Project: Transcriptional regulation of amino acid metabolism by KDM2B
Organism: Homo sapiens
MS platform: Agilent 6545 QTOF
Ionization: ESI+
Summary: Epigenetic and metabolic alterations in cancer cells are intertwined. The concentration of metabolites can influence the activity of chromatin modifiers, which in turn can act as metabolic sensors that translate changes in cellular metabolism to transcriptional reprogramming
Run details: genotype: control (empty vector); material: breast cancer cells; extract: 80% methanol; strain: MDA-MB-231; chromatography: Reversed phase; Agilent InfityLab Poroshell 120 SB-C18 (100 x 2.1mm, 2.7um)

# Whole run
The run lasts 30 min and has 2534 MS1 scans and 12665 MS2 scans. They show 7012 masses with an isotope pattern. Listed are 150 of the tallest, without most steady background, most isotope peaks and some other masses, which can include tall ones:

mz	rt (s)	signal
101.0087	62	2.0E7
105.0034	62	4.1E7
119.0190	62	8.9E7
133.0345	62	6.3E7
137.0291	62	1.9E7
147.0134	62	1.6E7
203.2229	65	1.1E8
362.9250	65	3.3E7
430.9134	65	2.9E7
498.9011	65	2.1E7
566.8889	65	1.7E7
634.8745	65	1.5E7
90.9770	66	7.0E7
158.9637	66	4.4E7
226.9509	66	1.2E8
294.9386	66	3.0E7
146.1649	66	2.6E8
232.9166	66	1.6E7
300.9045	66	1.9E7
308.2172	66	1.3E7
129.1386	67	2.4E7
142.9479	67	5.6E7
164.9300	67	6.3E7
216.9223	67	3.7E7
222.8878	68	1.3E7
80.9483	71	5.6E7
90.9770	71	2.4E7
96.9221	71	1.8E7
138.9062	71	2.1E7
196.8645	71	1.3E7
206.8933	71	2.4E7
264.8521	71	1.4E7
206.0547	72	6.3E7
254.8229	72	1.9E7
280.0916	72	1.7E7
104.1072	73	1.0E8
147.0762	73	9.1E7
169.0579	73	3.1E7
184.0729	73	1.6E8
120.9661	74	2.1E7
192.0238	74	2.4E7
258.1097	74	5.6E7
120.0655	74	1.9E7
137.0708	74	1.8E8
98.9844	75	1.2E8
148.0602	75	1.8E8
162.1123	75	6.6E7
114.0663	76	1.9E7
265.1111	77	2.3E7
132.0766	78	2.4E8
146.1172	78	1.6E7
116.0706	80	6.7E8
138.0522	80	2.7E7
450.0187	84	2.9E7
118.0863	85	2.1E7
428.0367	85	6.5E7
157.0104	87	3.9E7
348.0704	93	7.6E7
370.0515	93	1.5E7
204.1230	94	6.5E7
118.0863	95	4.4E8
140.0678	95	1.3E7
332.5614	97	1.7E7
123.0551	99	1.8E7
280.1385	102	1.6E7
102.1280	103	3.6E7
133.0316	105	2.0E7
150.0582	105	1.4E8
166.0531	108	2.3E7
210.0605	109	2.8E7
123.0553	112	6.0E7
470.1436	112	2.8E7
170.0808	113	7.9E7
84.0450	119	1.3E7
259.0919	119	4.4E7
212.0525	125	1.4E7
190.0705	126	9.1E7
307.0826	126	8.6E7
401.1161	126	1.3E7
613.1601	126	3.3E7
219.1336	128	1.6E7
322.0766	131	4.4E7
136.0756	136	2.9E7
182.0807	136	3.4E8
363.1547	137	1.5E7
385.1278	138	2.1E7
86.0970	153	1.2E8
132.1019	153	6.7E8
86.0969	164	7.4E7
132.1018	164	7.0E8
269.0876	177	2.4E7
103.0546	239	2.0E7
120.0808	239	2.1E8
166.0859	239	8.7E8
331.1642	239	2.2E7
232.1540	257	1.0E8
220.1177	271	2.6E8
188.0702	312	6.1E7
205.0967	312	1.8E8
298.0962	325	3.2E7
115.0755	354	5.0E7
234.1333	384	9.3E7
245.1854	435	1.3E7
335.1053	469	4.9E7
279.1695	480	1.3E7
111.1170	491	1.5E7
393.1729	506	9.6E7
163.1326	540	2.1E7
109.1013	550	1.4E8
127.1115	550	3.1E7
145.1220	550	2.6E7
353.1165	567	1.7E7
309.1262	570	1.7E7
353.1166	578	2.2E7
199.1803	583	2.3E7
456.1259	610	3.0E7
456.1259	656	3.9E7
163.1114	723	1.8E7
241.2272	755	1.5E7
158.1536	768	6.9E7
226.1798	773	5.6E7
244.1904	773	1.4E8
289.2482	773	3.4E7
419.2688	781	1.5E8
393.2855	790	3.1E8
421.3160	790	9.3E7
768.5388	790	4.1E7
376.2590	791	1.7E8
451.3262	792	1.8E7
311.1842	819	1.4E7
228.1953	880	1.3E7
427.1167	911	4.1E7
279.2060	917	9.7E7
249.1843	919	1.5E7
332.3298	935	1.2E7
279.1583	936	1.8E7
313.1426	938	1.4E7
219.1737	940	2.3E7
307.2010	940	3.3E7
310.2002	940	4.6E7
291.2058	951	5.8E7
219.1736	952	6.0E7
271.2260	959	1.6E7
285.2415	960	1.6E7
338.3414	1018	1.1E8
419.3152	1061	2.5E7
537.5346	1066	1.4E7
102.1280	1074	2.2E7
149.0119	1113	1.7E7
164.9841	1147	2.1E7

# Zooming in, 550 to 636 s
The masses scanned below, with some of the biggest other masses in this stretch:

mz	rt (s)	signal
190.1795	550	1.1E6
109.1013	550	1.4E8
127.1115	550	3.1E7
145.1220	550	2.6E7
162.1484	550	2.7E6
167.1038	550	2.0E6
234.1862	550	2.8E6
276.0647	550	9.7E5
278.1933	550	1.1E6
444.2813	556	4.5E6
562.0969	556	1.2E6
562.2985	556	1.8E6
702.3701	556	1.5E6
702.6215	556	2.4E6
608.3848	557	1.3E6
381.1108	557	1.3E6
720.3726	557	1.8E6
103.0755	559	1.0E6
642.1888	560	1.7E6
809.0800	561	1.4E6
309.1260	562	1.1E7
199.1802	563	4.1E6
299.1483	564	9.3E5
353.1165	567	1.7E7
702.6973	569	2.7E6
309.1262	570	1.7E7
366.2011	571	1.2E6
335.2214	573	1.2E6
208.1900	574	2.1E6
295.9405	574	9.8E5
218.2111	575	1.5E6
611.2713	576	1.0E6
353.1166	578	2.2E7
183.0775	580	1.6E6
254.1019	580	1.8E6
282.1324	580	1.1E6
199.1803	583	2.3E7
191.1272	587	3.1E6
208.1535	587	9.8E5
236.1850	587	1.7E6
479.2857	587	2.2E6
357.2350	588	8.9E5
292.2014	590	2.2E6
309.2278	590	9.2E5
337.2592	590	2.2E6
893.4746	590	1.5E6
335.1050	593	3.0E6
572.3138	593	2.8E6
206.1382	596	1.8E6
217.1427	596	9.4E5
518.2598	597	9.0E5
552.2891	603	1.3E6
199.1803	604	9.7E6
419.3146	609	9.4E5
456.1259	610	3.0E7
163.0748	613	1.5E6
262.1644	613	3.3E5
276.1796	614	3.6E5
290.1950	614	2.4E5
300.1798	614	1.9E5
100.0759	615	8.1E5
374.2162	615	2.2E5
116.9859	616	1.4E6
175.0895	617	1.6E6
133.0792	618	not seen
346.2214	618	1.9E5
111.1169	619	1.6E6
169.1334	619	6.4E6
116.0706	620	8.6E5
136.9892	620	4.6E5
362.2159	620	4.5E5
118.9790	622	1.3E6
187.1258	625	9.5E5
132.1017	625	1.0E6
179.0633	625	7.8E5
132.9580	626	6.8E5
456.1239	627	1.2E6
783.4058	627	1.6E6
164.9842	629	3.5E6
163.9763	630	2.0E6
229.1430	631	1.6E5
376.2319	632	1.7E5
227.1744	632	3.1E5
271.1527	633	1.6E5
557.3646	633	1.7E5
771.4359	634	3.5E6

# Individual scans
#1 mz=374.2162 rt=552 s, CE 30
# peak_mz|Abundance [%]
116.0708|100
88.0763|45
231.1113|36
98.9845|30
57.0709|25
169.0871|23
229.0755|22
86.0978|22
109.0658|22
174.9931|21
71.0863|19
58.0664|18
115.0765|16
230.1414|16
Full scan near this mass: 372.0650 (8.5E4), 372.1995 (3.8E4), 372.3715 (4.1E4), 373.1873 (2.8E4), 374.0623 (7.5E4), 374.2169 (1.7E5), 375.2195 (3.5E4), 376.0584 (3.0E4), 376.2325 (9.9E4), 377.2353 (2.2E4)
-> Low-mass fragments fit 116.0708 C5H10NO2+, 88.0763 C4H10NO+.

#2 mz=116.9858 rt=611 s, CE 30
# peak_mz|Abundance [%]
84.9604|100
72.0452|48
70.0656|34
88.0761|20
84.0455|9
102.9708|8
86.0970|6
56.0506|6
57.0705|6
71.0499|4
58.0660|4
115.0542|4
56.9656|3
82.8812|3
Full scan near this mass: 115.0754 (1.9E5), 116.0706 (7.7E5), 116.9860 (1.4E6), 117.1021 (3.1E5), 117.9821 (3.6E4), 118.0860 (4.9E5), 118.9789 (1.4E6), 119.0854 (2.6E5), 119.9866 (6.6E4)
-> Mass differences fit CH4O to 84.9604.

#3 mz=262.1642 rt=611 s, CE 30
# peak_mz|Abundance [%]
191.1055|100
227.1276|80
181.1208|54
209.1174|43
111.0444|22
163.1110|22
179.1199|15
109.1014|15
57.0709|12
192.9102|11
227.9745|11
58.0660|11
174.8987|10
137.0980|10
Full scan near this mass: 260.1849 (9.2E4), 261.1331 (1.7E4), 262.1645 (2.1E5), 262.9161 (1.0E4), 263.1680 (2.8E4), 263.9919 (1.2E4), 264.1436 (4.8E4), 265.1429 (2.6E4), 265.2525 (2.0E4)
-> Mass differences fit H2O + NH3 to 227.1276. The ion is C12H24NO5+. This scan alone may not settle the call.

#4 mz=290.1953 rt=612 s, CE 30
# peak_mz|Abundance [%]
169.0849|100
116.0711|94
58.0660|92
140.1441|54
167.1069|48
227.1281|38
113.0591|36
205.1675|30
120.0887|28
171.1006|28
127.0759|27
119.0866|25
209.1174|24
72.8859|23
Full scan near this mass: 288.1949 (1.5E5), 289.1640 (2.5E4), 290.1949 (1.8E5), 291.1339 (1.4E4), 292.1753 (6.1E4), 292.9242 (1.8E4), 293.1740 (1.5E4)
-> Tentative composition C14H28NO5+. This scan alone may not settle the call. (p = 0.77)

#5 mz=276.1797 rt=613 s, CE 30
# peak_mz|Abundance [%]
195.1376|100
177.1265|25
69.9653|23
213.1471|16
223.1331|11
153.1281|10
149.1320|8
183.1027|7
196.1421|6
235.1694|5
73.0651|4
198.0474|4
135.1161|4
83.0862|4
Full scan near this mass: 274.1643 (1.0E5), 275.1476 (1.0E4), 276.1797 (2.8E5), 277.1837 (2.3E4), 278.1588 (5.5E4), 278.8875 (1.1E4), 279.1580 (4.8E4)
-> Tentative composition C13H26NO5+. This scan alone may not settle the call.

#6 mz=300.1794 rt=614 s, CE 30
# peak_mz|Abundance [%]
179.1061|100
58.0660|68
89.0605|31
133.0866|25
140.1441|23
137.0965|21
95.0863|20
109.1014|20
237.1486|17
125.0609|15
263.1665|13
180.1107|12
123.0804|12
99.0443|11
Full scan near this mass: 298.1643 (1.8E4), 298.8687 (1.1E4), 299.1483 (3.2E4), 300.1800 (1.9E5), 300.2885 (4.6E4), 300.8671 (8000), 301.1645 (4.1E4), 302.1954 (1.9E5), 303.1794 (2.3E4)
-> Tentative composition C15H26NO5+. (p = 0.81)

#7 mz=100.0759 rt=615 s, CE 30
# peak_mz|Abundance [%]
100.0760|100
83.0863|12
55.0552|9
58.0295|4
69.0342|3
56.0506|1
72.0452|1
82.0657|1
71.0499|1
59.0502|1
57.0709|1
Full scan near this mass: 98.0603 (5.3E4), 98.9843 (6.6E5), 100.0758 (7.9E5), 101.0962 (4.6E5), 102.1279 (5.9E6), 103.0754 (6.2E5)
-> Mass differences fit C2H4 to 72.0452, CH5N to 69.0342, C3H6 to 58.0295, CH3NO to 55.0552. Fragment formulas: 82.0657 C5H8N+, 72.0452 C3H6NO+, 69.0342 C4H5O+, 58.0295 C2H4NO+, 56.0506 C3H6N+, 55.0552 C4H7+. Tentative composition C5H10NO+. (p = 0.85)

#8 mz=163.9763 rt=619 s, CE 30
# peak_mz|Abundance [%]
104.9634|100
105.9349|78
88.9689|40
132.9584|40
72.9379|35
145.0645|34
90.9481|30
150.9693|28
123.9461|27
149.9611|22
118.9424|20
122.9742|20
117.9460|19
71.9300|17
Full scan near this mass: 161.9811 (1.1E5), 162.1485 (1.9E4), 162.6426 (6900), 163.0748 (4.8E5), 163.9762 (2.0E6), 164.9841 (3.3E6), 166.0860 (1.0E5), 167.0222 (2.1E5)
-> Likely inorganic or metal-containing ion. (p = 0.80)

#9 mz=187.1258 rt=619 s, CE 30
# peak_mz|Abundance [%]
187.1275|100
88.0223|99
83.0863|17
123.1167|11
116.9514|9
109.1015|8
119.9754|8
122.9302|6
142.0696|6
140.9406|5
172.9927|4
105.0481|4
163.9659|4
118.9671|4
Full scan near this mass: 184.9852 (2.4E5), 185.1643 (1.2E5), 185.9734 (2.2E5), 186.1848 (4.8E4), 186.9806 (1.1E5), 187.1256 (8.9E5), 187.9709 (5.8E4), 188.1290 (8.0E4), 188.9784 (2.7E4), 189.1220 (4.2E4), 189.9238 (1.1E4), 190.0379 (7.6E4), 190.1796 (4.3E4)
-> Fragments: 123.1167 C9H15+, 109.1015 C8H13+, 88.0223 C3H6NS+, 83.0863 C6H11+. [M+H]+ of C9H18N2S; best candidate, uncertain: 3-cyclohexyl-1,1-dimethylthiourea, CN(C)C(=S)NC1CCCCC1. (p = 0.60).
Possible structures for C9H18N2S [M+H]+ (probability): 3-cyclohexyl-1,1-dimethylthiourea, CN(C)C(=S)NC1CCCCC1 0.60; not listed 0.40

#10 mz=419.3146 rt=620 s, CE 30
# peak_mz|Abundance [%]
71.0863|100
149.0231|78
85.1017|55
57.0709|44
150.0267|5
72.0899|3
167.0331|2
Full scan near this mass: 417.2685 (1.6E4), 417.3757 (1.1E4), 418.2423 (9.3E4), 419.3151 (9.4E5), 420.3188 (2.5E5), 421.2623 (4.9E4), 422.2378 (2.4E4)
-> Low-mass fragments fit 85.1017 C6H13+, 71.0863 C5H11+.

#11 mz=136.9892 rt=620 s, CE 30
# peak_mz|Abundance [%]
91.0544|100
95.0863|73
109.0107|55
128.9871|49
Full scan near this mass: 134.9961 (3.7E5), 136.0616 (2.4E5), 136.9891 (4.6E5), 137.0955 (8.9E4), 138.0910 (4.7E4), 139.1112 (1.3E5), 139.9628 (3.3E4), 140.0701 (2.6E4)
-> Reads as iron adduct ion (FeC2H9O3+). This scan alone may not settle the call. (p = 0.93)

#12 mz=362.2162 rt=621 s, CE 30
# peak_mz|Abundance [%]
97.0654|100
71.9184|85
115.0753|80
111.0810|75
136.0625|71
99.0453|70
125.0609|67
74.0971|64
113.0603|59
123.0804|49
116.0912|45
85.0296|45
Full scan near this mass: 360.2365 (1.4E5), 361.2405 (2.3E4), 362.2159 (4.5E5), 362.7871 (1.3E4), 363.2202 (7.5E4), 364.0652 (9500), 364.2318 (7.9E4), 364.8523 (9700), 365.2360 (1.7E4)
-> Tentative composition C17H32NO7+. This scan alone may not settle the call. (p = 0.84).
Possible structures for C17H28O7 [M+NH4]+ (probability): Monic acid A, CC(=CC(=O)O)CC1OCC(CC2OC2C(C)C(C)O)C(O)C1O 0.14; [6-oxo-6-(2-prop-2-enoyloxyethoxy)hexyl] 6-hydroxyhexanoate, C=CC(=O)OCCOC(=O)CCCCCOC(=O)CCCCCO 0.03; not listed 0.83

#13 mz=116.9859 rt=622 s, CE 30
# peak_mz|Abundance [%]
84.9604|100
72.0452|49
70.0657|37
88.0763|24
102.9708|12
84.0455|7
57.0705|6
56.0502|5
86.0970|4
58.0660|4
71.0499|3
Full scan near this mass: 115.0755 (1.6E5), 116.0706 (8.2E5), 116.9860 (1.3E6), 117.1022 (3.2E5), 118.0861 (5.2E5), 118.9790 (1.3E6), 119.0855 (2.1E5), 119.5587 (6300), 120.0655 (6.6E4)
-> Mass differences fit CH4O to 84.9604.

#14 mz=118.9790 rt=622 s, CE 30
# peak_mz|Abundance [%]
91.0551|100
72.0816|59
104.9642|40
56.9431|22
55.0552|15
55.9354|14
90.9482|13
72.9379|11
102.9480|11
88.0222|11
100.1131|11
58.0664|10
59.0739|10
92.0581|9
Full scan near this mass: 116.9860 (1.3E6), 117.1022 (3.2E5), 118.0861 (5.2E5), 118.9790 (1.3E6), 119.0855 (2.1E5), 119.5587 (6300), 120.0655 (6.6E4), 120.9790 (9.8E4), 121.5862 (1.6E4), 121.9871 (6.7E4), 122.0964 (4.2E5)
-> Likely inorganic or metal-containing ion. This scan alone may not settle the call. (p = 0.78)

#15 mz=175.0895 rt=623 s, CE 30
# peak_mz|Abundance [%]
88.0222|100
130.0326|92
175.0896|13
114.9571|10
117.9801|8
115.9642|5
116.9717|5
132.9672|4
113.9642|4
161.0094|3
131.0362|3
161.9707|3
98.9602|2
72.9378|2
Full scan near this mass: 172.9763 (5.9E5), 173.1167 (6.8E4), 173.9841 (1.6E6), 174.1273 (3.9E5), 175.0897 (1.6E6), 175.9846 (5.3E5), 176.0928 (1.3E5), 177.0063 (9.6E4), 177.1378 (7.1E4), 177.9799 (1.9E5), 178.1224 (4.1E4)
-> Mass differences fit C2H7N to 130.0326. Assigned product ions: 130.0326 C5H8NOS+, 88.0222 C3H6NS+. Ion C7H15N2OS+, likely [M+H]+ of C7H14N2OS; structure open. (p = 0.89).
Possible structures for C7H14N2OS [M+H]+ (probability): N,N-dimethylmorpholine-4-carbothioamide, CN(C)C(=S)N1CCOCC1 0.37; not listed 0.63

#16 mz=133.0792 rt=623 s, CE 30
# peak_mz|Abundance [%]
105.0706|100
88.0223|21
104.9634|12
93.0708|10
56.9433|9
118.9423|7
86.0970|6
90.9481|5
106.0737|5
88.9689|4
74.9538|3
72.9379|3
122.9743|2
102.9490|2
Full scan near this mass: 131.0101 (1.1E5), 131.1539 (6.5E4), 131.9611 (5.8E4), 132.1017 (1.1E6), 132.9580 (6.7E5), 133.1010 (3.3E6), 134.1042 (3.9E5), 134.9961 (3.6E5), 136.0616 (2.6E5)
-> Mass differences fit C2H7N to 88.0223. Assigned product ions: 88.0223 C3H6NS+, 86.0970 C5H12N+. Tentative composition C5H13N2S+. Much of the strong signal is not assigned to this ion.

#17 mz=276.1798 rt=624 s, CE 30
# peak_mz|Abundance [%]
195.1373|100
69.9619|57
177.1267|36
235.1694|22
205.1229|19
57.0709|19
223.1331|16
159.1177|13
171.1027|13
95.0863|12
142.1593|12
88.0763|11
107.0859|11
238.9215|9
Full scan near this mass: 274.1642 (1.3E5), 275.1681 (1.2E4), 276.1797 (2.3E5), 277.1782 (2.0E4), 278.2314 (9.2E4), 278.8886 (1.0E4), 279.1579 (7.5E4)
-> Peaks explained: 205.1229 C13H17O2+, 57.0709 C4H9+. Tentative composition C13H26NO5+.

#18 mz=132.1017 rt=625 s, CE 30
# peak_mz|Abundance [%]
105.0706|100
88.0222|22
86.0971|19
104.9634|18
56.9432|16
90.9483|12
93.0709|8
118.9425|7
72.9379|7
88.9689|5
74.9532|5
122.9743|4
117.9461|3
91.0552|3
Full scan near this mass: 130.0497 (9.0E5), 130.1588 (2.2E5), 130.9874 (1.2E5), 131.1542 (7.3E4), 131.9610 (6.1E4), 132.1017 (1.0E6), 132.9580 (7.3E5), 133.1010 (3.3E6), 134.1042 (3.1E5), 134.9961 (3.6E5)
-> Mass differences fit CH2O2 to 86.0971. The ion is C6H14NO2+. Much of the strong signal is not assigned to this ion.

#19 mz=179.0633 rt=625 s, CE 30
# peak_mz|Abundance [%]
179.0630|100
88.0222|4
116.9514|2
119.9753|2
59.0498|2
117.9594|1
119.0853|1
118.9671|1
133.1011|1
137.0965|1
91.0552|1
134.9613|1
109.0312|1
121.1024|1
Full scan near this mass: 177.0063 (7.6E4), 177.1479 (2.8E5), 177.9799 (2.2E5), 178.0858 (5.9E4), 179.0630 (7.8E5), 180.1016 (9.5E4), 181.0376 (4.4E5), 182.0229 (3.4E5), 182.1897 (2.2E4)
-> Likely inorganic or metal-containing ion. This scan alone may not settle the call. (p = 0.78)

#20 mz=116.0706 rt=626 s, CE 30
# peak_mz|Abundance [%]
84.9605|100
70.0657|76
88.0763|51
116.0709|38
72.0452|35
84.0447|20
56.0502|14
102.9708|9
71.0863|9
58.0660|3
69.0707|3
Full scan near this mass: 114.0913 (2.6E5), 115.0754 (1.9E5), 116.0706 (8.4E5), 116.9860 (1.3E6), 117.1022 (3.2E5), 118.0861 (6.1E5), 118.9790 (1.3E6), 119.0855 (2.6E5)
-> Mass differences fit CO to 88.0763, CH4O to 84.0447, CH2O2 to 70.0657, C2H4O2 to 56.0502. Peaks explained: 88.0763 C4H10NO+, 72.0452 C3H6NO+, 70.0657 C4H8N+. Ion C5H10NO2+, likely [M+H]+ of C5H9NO2; structure open. (p = 0.91)

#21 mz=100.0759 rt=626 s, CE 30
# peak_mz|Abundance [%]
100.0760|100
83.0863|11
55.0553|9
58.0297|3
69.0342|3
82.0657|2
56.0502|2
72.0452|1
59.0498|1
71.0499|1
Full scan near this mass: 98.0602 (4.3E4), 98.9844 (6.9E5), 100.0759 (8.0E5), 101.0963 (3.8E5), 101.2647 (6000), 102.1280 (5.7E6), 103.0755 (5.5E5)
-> Mass differences fit H2O to 82.0657, CH5N to 69.0342, C3H6 to 58.0297, CH3NO to 55.0553. Peaks explained: 69.0342 C4H5O+, 58.0297 C2H4NO+, 55.0553 C4H7+. Tentative composition C5H10NO+. (p = 0.85)

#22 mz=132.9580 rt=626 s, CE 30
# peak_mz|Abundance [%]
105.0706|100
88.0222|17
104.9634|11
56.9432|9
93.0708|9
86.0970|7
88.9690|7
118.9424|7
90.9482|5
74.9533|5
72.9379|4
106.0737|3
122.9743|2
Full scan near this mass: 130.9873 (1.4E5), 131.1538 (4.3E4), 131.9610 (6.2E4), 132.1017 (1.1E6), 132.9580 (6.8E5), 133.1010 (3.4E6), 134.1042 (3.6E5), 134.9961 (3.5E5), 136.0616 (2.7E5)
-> No confident match or formula. The spectrum may be mixed.

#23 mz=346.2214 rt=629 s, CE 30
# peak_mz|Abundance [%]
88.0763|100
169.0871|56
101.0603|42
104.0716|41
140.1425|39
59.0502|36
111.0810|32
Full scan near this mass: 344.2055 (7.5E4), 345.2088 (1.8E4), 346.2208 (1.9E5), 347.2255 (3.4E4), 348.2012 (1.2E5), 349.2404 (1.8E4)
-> Assigned ions: 169.0871 C9H13O3+, 104.0716 C4H10NO2+, 101.0603 C5H9O2+, 88.0763 C4H10NO+. Tentative composition C17H32NO6+. (p = 0.85).
Possible structures for C17H31NO6 [M+H]+ (probability): CCC(=O)OCCN(CCOC(=O)CC)C(=O)CC(C)(C)CCO 0.12; not listed 0.88

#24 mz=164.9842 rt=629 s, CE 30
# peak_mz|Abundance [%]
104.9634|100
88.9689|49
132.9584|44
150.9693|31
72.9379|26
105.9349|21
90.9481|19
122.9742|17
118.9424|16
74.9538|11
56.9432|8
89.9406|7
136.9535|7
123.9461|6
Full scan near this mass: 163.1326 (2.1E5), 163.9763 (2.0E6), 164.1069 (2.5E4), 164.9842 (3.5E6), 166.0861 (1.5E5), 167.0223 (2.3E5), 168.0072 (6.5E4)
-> Likely inorganic or metal-containing ion. (p = 0.80)

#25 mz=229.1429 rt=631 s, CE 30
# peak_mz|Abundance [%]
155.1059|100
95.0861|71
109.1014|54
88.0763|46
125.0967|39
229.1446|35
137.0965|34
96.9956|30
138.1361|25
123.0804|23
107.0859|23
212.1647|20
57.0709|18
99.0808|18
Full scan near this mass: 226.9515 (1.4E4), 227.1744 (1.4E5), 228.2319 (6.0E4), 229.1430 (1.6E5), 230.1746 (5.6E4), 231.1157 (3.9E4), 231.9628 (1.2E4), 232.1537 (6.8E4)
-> Peaks explained: 137.0965 C9H13O+, 125.0967 C8H13O+, 109.1014 C8H13+, 95.0861 C7H11+. Ion C12H21O4+, likely [M+H]+ of C12H20O4; structure open. (p = 0.92)

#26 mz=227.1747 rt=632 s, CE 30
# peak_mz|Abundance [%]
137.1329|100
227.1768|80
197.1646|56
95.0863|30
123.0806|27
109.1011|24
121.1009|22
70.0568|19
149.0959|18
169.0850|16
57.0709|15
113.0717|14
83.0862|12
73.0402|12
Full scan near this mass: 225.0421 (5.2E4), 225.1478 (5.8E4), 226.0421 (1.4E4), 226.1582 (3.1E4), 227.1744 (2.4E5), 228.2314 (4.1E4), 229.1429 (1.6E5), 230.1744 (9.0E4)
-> Mass differences fit CH2O to 197.1646. Peaks explained: 197.1646 C11H21N2O+, 137.1329 C10H17+, 123.0806 C8H11O+, 121.1009 C9H13+, 109.1011 C8H13+, 95.0863 C7H11+. Tentative composition C12H23N2O2+. (p = 0.56)

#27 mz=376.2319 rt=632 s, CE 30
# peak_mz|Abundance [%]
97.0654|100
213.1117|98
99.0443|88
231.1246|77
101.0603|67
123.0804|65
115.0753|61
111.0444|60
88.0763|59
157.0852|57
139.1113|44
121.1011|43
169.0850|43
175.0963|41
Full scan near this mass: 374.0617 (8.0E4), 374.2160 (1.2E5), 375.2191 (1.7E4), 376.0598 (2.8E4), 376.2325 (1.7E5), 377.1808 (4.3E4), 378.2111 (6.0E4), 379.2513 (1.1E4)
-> Tentative composition C18H34NO7+. (p = 0.51)

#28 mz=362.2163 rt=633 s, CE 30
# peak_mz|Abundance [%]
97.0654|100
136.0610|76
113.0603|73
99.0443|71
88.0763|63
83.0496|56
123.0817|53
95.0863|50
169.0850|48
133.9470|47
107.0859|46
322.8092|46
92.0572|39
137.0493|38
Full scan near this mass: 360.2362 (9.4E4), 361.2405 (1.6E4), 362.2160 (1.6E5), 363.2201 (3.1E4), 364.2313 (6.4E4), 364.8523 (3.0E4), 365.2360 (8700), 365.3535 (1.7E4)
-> Fragment formulas: 136.0610 C4H10NO4+, 97.0654 C6H9O+. Tentative composition C17H32NO7+. (p = 0.71).
Possible structures (probability): Monic acid A, CC(=CC(=O)O)CC1OCC(CC2OC2C(C)C(C)O)C(O)C1O as [M+NH4]+ 0.16; CC(=CC(=O)O)C(O)C1OCC(CC=CC(C)C(C)O)C(O)C1O as [M+NH4]+ 0.09; COCC(CC1OC2C(OCOC2N(C)C=O)C(OC)C1(C)C)OC as [M+H]+ 0.04; not listed 0.71

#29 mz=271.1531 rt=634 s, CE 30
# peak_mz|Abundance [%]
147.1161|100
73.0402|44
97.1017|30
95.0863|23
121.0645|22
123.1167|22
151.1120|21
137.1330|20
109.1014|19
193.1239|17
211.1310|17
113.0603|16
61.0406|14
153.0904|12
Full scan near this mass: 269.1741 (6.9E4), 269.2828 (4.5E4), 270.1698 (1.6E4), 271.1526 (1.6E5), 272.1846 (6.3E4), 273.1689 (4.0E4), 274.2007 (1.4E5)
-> Mass differences fit C6H10O5 to 109.1014. Tentative composition C14H23O5+. This ion alone may not settle the call. (p = 0.82)

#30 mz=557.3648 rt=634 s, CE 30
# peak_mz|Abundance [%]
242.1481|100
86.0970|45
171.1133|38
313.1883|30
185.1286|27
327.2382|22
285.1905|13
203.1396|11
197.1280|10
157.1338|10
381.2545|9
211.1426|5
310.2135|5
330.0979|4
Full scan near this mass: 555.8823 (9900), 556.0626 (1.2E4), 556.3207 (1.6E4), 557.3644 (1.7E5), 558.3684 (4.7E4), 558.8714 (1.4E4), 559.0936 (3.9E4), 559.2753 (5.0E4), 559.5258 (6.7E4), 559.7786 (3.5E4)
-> Fragments: 313.1883 C14H25N4O4+, 171.1133 C8H15N2O2+, 86.0970 C5H12N+. Ion C26H49N6O7+, likely [M+H]+ of C26H48N6O7; structure open. (p = 0.95)

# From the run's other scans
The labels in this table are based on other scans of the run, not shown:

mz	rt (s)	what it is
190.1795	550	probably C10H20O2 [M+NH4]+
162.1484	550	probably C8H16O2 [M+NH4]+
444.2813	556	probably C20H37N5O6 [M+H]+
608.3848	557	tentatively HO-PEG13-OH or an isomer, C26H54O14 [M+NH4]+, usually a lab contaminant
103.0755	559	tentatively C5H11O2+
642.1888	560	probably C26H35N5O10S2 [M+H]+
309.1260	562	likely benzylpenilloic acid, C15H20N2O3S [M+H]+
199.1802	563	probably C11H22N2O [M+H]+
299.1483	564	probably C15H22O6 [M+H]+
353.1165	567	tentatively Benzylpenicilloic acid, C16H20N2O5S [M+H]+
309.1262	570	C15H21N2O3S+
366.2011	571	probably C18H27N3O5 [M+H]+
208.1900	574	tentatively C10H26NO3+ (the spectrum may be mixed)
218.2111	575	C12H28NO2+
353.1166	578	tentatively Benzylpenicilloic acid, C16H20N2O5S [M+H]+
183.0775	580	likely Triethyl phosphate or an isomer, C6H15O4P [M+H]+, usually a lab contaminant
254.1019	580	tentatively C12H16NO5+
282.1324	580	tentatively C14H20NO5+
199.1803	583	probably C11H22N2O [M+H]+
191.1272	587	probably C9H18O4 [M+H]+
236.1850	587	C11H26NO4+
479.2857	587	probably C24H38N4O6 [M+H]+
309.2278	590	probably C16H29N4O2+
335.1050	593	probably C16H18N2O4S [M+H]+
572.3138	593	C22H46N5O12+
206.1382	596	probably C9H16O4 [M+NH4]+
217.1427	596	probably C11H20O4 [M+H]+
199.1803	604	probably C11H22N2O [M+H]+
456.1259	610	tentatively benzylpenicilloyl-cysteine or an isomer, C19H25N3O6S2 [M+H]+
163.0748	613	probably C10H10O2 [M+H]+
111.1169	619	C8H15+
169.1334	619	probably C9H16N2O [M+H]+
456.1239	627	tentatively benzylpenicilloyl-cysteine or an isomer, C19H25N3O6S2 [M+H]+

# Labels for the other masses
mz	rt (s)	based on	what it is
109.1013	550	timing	probably [M+H-2H2O]+ of the molecule that gives 162.1484 (C8H16O2)
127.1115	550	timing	probably [M+H-H2O]+ of the molecule that gives 162.1484 (C8H16O2)
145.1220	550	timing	probably [M+H]+ of the molecule that gives 162.1484 (C8H16O2)
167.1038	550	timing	probably [M+Na]+ of the molecule that gives 162.1484 (C8H16O2)
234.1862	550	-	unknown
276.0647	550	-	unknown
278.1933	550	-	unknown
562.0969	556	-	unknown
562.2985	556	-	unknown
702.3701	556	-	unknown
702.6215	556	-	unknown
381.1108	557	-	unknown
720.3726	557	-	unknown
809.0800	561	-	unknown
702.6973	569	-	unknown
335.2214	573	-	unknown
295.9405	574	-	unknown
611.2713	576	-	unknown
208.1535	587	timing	probably [M+NH4]+ of the molecule that gives 191.1272 (C9H18O4)
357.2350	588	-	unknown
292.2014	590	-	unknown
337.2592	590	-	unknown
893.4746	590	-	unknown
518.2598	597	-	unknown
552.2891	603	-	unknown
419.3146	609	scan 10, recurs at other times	unknown (perhaps background, or a peak's tail)
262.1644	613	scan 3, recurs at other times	probably C12H24NO5+ (perhaps background, or a peak's tail)
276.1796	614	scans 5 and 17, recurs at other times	tentatively C13H26NO5+ (perhaps background, or a peak's tail)
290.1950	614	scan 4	tentatively C14H28NO5+
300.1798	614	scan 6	tentatively C15H26NO5+
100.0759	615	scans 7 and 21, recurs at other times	tentatively C5H10NO+ (perhaps background, or a peak's tail)
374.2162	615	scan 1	unknown
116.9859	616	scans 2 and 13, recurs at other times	unknown (perhaps background, or a peak's tail)
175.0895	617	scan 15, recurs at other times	probably C7H14N2OS [M+H]+ (perhaps background, or a peak's tail)
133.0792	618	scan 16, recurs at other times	tentatively C5H13N2S+ (the spectrum may be mixed) (not in the survey scan, so doubtful) (perhaps background, or a peak's tail)
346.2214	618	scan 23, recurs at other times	tentatively C17H32NO6+ (perhaps background, or a peak's tail)
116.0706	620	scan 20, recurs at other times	probably C5H9NO2 [M+H]+ (perhaps background, or a peak's tail)
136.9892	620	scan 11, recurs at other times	probably an iron adduct ion (perhaps background, or a peak's tail)
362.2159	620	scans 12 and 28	tentatively C17H32NO7+
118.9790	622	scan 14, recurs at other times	probably an inorganic or metal-containing ion (perhaps background, or a peak's tail)
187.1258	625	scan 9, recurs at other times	tentatively 3-cyclohexyl-1,1-dimethylthiourea, C9H18N2S [M+H]+ (perhaps background, or a peak's tail)
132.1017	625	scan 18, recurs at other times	probably C6H14NO2+ (the spectrum may be mixed) (perhaps background, or a peak's tail)
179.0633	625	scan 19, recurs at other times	probably an inorganic or metal-containing ion (perhaps background, or a peak's tail)
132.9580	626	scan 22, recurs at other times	unknown (perhaps background, or a peak's tail)
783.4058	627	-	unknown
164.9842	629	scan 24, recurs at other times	probably an inorganic or metal-containing ion (perhaps background, or a peak's tail)
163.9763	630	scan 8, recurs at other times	probably an inorganic or metal-containing ion (perhaps background, or a peak's tail)
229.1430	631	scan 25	probably C12H20O4 [M+H]+
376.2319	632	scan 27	tentatively C18H34NO7+
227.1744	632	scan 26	tentatively C12H23N2O2+
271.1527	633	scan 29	tentatively C14H23O5+
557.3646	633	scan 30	probably C26H48N6O7 [M+H]+
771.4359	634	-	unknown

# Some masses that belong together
- At 550 s, 5 masses probably come from one molecule, C8H16O2: 162.1484 [M+NH4]+, 145.1220 [M+H]+, 167.1038 [M+Na]+, 127.1115 [M+H-H2O]+ and 109.1013 [M+H-2H2O]+.
- At 587 s, 2 masses probably come from one molecule, C9H18O4: 191.1272 [M+H]+ and 208.1535 [M+NH4]+.